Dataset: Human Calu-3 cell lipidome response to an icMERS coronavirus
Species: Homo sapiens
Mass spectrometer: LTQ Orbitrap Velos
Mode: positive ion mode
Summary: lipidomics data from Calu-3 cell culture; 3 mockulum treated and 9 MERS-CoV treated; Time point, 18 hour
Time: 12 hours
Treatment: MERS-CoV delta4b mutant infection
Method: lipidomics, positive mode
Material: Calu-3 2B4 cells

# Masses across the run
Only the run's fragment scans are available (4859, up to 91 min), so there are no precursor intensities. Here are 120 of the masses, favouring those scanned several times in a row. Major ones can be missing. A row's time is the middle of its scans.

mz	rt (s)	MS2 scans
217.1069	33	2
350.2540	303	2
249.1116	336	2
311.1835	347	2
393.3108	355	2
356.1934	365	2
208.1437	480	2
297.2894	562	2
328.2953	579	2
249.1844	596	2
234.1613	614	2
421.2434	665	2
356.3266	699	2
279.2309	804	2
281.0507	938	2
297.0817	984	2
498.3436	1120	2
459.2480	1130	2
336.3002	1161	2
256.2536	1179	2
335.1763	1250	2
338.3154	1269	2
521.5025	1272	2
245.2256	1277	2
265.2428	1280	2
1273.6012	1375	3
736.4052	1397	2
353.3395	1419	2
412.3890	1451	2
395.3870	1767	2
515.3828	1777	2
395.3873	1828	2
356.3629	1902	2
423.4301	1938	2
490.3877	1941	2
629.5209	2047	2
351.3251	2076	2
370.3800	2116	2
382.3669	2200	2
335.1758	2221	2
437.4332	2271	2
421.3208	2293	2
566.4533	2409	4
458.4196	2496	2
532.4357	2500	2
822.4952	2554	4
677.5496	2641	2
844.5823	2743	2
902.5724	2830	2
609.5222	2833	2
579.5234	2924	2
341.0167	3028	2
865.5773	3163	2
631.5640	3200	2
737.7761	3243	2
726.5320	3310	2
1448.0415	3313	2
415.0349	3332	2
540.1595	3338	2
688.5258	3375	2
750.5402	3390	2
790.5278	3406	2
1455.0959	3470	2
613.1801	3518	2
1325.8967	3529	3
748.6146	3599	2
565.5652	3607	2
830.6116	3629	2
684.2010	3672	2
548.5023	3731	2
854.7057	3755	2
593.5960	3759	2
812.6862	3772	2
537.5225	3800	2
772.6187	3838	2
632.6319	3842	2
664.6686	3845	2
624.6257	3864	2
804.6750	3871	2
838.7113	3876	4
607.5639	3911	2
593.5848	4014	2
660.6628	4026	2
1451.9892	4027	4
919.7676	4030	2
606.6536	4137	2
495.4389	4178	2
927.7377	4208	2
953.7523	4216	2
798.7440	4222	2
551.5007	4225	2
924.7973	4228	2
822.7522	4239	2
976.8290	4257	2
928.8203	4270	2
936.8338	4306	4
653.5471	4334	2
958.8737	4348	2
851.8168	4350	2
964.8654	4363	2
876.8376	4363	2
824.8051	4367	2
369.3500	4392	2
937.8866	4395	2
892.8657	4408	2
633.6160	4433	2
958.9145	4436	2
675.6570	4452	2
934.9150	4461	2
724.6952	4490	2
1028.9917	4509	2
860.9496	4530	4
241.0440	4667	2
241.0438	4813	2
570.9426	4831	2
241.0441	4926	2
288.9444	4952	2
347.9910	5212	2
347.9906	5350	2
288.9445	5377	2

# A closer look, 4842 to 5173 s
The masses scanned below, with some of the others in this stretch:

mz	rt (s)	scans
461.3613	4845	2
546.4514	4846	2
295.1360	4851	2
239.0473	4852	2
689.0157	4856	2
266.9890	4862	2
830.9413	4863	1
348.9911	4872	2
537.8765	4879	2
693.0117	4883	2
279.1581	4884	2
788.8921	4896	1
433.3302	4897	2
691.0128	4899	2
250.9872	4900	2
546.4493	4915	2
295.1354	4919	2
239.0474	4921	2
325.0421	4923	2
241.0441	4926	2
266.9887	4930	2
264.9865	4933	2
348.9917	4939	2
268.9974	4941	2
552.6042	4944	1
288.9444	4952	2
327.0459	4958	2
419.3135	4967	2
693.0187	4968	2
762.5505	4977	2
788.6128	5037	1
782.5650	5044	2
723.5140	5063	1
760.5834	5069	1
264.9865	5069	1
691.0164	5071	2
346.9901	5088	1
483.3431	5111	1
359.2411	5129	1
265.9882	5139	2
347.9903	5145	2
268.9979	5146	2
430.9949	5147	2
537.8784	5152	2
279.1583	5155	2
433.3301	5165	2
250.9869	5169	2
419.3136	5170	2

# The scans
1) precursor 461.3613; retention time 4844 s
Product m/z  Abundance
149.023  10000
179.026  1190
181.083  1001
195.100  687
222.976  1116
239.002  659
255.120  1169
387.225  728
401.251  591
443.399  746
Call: Likely formula C29H48O4 ([M+H]+, ion C29H49O4+). This scan alone may not settle the call.
Fragment ions:
  149.023 C8H5O3+
Candidates for C29H48O4 [M+H]+, with the chance of each:
  1-O-decyl 2-O-undecyl benzene-1,2-dicarboxylate, CCCCCCCCCCCOC(=O)c1ccccc1C(=O)OCCCCCCCCCC (12%)
  2-henicosoxycarbonylbenzoic acid, CCCCCCCCCCCCCCCCCCCCCOC(=O)c1ccccc1C(=O)O (4%)
  1-O-octyl 2-O-tridecyl benzene-1,2-dicarboxylate, CCCCCCCCCCCCCOC(=O)c1ccccc1C(=O)OCCCCCCCC (3%)
  other (81%)

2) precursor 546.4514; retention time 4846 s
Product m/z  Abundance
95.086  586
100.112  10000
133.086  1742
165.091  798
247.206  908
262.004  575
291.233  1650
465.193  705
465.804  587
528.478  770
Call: Candidate ion formulas, none certain: C34H60NO4+ 0.58. Assuming C34H60NO4+: assigned product ions: 291.233 C19H31O2+, 247.206 C17H27O+, 165.091 C10H13O2+, 100.112 C6H14N+, 95.086 C7H11+. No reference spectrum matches.

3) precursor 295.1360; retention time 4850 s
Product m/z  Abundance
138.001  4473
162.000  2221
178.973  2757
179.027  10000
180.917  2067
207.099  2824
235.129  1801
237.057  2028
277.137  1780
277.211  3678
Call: Formula: undetermined. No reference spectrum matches.

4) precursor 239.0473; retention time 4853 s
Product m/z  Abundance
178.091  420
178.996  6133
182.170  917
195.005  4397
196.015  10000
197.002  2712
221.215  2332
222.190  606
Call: Likely inorganic or metal-containing ion. This scan alone may not settle the call.

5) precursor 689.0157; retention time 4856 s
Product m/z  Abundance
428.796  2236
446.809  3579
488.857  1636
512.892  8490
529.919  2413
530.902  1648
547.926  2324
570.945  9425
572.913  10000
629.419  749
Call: Likely inorganic or metal-containing ion.

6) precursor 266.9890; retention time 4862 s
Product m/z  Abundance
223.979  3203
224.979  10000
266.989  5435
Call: Likely inorganic or metal-containing ion.

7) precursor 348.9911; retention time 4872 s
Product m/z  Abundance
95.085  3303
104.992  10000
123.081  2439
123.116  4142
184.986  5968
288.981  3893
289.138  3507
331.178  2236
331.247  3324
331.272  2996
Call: By mass alone: 123.081 C8H11O+, 95.085 C7H11+. Formula: undetermined. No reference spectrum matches.

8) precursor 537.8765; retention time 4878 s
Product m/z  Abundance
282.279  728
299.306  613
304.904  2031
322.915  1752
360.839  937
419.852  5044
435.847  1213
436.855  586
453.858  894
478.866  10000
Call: Likely inorganic or metal-containing ion.

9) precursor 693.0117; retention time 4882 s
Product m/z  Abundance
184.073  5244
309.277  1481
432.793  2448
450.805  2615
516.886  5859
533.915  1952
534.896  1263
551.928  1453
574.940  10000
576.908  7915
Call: Likely inorganic or metal-containing ion.

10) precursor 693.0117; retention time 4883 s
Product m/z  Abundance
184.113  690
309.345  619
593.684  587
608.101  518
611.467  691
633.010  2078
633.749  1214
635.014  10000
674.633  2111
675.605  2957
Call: Likely inorganic or metal-containing ion. This scan alone may not settle the call.

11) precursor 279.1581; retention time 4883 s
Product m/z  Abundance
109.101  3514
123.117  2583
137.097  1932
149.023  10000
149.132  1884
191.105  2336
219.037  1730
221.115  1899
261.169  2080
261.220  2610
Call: By mass alone: 149.132 C11H17+, 137.097 C9H13O+, 123.117 C9H15+, 109.101 C8H13+. Candidate ion formulas, none certain: C16H23O4+ 0.31. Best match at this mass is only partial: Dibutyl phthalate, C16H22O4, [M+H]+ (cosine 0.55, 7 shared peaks).

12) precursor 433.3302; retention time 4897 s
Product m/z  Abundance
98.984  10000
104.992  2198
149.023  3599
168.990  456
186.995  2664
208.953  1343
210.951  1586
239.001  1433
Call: Tentative composition C27H45O4+. This scan alone may not settle the call. Some main peaks are unassigned, so the spectrum may be mixed.

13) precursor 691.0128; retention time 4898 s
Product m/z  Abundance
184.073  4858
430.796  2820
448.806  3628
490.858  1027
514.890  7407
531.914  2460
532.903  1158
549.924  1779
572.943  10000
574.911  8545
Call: Likely inorganic or metal-containing ion.

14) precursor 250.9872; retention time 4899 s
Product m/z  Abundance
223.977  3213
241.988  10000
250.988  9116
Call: Likely inorganic or metal-containing ion.

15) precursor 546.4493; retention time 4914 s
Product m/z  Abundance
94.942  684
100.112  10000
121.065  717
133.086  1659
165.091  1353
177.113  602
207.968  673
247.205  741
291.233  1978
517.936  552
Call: Tentative composition C34H60NO4+. This scan alone may not settle the call.
Fragment ions:
  291.233 C19H31O2+
  247.205 C17H27O+
  165.091 C10H13O2+
  121.065 C8H9O+
  100.112 C6H14N+

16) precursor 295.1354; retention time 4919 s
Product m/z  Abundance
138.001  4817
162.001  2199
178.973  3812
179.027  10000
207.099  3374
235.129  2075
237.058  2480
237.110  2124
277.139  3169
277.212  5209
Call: Formula: undetermined. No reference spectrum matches.

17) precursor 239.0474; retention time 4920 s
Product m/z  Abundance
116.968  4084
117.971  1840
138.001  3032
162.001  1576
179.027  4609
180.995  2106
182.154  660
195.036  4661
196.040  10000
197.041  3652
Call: Likely inorganic or metal-containing ion. This scan alone may not settle the call.

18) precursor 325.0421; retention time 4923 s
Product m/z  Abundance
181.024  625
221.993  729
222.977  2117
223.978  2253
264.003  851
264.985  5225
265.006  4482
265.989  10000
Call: Likely calcium adduct ion: CaC16H15NO2S+.

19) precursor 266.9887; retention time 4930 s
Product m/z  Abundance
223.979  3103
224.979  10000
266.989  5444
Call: Likely inorganic or metal-containing ion.

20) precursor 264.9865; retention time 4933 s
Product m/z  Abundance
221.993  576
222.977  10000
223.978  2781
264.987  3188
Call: Precursor loses C2H2O to 222.977. Candidate ion formulas, none certain: C4H11O9P2+ 0.14. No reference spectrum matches.

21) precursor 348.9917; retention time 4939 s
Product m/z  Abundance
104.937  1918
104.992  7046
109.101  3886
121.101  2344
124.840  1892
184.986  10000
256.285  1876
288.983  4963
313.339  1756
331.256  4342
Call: By mass alone: 121.101 C9H13+, 109.101 C8H13+. Formula: undetermined. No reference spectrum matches.

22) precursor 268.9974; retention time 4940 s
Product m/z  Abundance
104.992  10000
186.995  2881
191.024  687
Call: Likely salt cluster ion: C6H9O6Na4+.

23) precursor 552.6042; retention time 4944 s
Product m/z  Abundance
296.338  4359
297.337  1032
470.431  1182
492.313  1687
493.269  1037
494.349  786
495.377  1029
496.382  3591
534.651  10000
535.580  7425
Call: Tentative composition C37H78NO+. This scan alone may not settle the call.

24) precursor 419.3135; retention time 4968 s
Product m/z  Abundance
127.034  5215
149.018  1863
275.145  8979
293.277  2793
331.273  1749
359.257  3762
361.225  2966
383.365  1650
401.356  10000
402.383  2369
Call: Tentative composition C26H43O4+. This scan alone may not settle the call. Some main peaks are unassigned, so the spectrum may be mixed.

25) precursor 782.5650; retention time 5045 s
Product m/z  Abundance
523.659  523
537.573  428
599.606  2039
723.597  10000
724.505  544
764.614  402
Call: The ion is C42H82NNaO8P+. This scan alone may not settle the call.

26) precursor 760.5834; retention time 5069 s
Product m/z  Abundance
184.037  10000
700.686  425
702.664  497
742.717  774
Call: The ion is C42H83NO8P+.
Fragment ions:
  184.037 C4H11NO5P+

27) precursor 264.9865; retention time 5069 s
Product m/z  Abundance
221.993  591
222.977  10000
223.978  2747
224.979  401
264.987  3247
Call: Precursor loses C2H2O to 222.977. Candidate ion formulas, none certain: C4H11O9P2+ 0.13. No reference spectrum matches.

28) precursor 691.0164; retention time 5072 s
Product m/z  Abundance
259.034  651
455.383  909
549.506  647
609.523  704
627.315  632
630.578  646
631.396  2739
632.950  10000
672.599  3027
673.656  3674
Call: Likely inorganic or metal-containing ion.

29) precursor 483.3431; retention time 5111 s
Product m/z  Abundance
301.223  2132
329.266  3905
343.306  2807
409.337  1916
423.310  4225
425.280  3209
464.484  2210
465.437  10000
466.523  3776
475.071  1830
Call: Tentative composition C29H48NaO4+. This ion alone may not settle the call.

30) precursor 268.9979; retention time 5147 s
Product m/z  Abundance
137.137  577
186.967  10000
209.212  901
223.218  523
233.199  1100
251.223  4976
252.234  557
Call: Likely salt cluster ion: C6H9O6Na4+. This scan alone may not settle the call.

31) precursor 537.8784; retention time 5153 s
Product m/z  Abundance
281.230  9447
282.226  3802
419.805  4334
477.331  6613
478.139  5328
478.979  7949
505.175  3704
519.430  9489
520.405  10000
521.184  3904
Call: Likely inorganic or metal-containing ion. This scan alone may not settle the call.

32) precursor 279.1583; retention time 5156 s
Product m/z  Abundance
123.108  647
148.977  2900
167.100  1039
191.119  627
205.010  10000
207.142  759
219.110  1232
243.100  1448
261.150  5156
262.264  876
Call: Tentative composition C16H23O4+. Some main peaks are unassigned, so the spectrum may be mixed.

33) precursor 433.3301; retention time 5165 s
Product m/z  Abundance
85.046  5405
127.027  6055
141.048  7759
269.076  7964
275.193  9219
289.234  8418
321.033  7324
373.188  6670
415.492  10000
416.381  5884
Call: Tentative composition C27H45O4+. Some main peaks are unassigned, so the spectrum may be mixed.

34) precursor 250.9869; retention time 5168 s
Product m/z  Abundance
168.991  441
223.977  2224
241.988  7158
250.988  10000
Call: Likely inorganic or metal-containing ion.

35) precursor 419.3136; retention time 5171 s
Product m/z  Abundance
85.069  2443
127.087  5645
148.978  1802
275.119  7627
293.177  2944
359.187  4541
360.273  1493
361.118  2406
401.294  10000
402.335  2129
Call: Tentative composition C26H43O4+. This scan alone may not settle the call. Some main peaks are unassigned, so the spectrum may be mixed.

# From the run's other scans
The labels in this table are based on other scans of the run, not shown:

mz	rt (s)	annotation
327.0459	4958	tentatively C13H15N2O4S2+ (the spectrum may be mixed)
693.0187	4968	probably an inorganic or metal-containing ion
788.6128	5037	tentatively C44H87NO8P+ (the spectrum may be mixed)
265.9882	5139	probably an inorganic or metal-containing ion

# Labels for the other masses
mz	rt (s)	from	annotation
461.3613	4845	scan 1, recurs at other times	probably C29H48O4 [M+H]+ (perhaps background, or a peak's tail)
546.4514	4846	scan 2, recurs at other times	unknown (perhaps background, or a peak's tail)
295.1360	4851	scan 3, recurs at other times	unknown (perhaps background, or a peak's tail)
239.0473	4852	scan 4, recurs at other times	probably an inorganic or metal-containing ion (perhaps background, or a peak's tail)
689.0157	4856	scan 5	probably an inorganic or metal-containing ion
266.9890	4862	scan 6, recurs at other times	probably an inorganic or metal-containing ion (perhaps background, or a peak's tail)
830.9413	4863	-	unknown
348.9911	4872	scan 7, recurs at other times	unknown (perhaps background, or a peak's tail)
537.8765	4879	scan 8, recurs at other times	probably an inorganic or metal-containing ion (perhaps background, or a peak's tail)
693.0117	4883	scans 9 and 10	probably an inorganic or metal-containing ion
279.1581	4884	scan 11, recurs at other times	unknown (perhaps background, or a peak's tail)
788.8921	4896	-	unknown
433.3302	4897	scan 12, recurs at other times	tentatively C27H45O4+ (the spectrum may be mixed) (perhaps background, or a peak's tail)
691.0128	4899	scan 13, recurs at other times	probably an inorganic or metal-containing ion (perhaps background, or a peak's tail)
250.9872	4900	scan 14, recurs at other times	probably an inorganic or metal-containing ion (perhaps background, or a peak's tail)
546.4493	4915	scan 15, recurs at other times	tentatively C34H60NO4+ (perhaps background, or a peak's tail)
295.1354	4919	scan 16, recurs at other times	unknown (perhaps background, or a peak's tail)
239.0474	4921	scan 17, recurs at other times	probably an inorganic or metal-containing ion (perhaps background, or a peak's tail)
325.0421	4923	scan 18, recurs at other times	probably a calcium adduct ion (perhaps background, or a peak's tail)
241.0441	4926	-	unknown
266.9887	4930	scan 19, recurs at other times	probably an inorganic or metal-containing ion (perhaps background, or a peak's tail)
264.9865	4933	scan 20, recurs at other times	unknown (perhaps background, or a peak's tail)
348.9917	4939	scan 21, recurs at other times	unknown (perhaps background, or a peak's tail)
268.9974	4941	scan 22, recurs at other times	probably a salt cluster ion (perhaps background, or a peak's tail)
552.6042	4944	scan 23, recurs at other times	tentatively C37H78NO+ (perhaps background, or a peak's tail)
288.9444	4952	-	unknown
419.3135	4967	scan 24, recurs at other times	tentatively C26H43O4+ (the spectrum may be mixed) (perhaps background, or a peak's tail)
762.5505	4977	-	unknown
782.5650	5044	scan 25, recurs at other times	probably C42H82NNaO8P+ (perhaps background, or a peak's tail)
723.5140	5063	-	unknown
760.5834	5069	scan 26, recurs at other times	C42H83NO8P+ (perhaps background, or a peak's tail)
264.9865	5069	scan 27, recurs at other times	unknown (perhaps background, or a peak's tail)
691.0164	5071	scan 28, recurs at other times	probably an inorganic or metal-containing ion (perhaps background, or a peak's tail)
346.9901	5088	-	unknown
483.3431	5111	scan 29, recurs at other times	tentatively C29H48NaO4+ (perhaps background, or a peak's tail)
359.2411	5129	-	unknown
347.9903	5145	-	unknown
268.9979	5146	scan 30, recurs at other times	probably a salt cluster ion (perhaps background, or a peak's tail)
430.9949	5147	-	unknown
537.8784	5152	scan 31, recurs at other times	probably an inorganic or metal-containing ion (perhaps background, or a peak's tail)
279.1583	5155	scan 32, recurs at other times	tentatively C16H23O4+ (the spectrum may be mixed) (perhaps background, or a peak's tail)
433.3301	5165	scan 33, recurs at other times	tentatively C27H45O4+ (the spectrum may be mixed) (perhaps background, or a peak's tail)
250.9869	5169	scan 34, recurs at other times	probably an inorganic or metal-containing ion (perhaps background, or a peak's tail)
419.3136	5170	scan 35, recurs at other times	tentatively C26H43O4+ (the spectrum may be mixed) (perhaps background, or a peak's tail)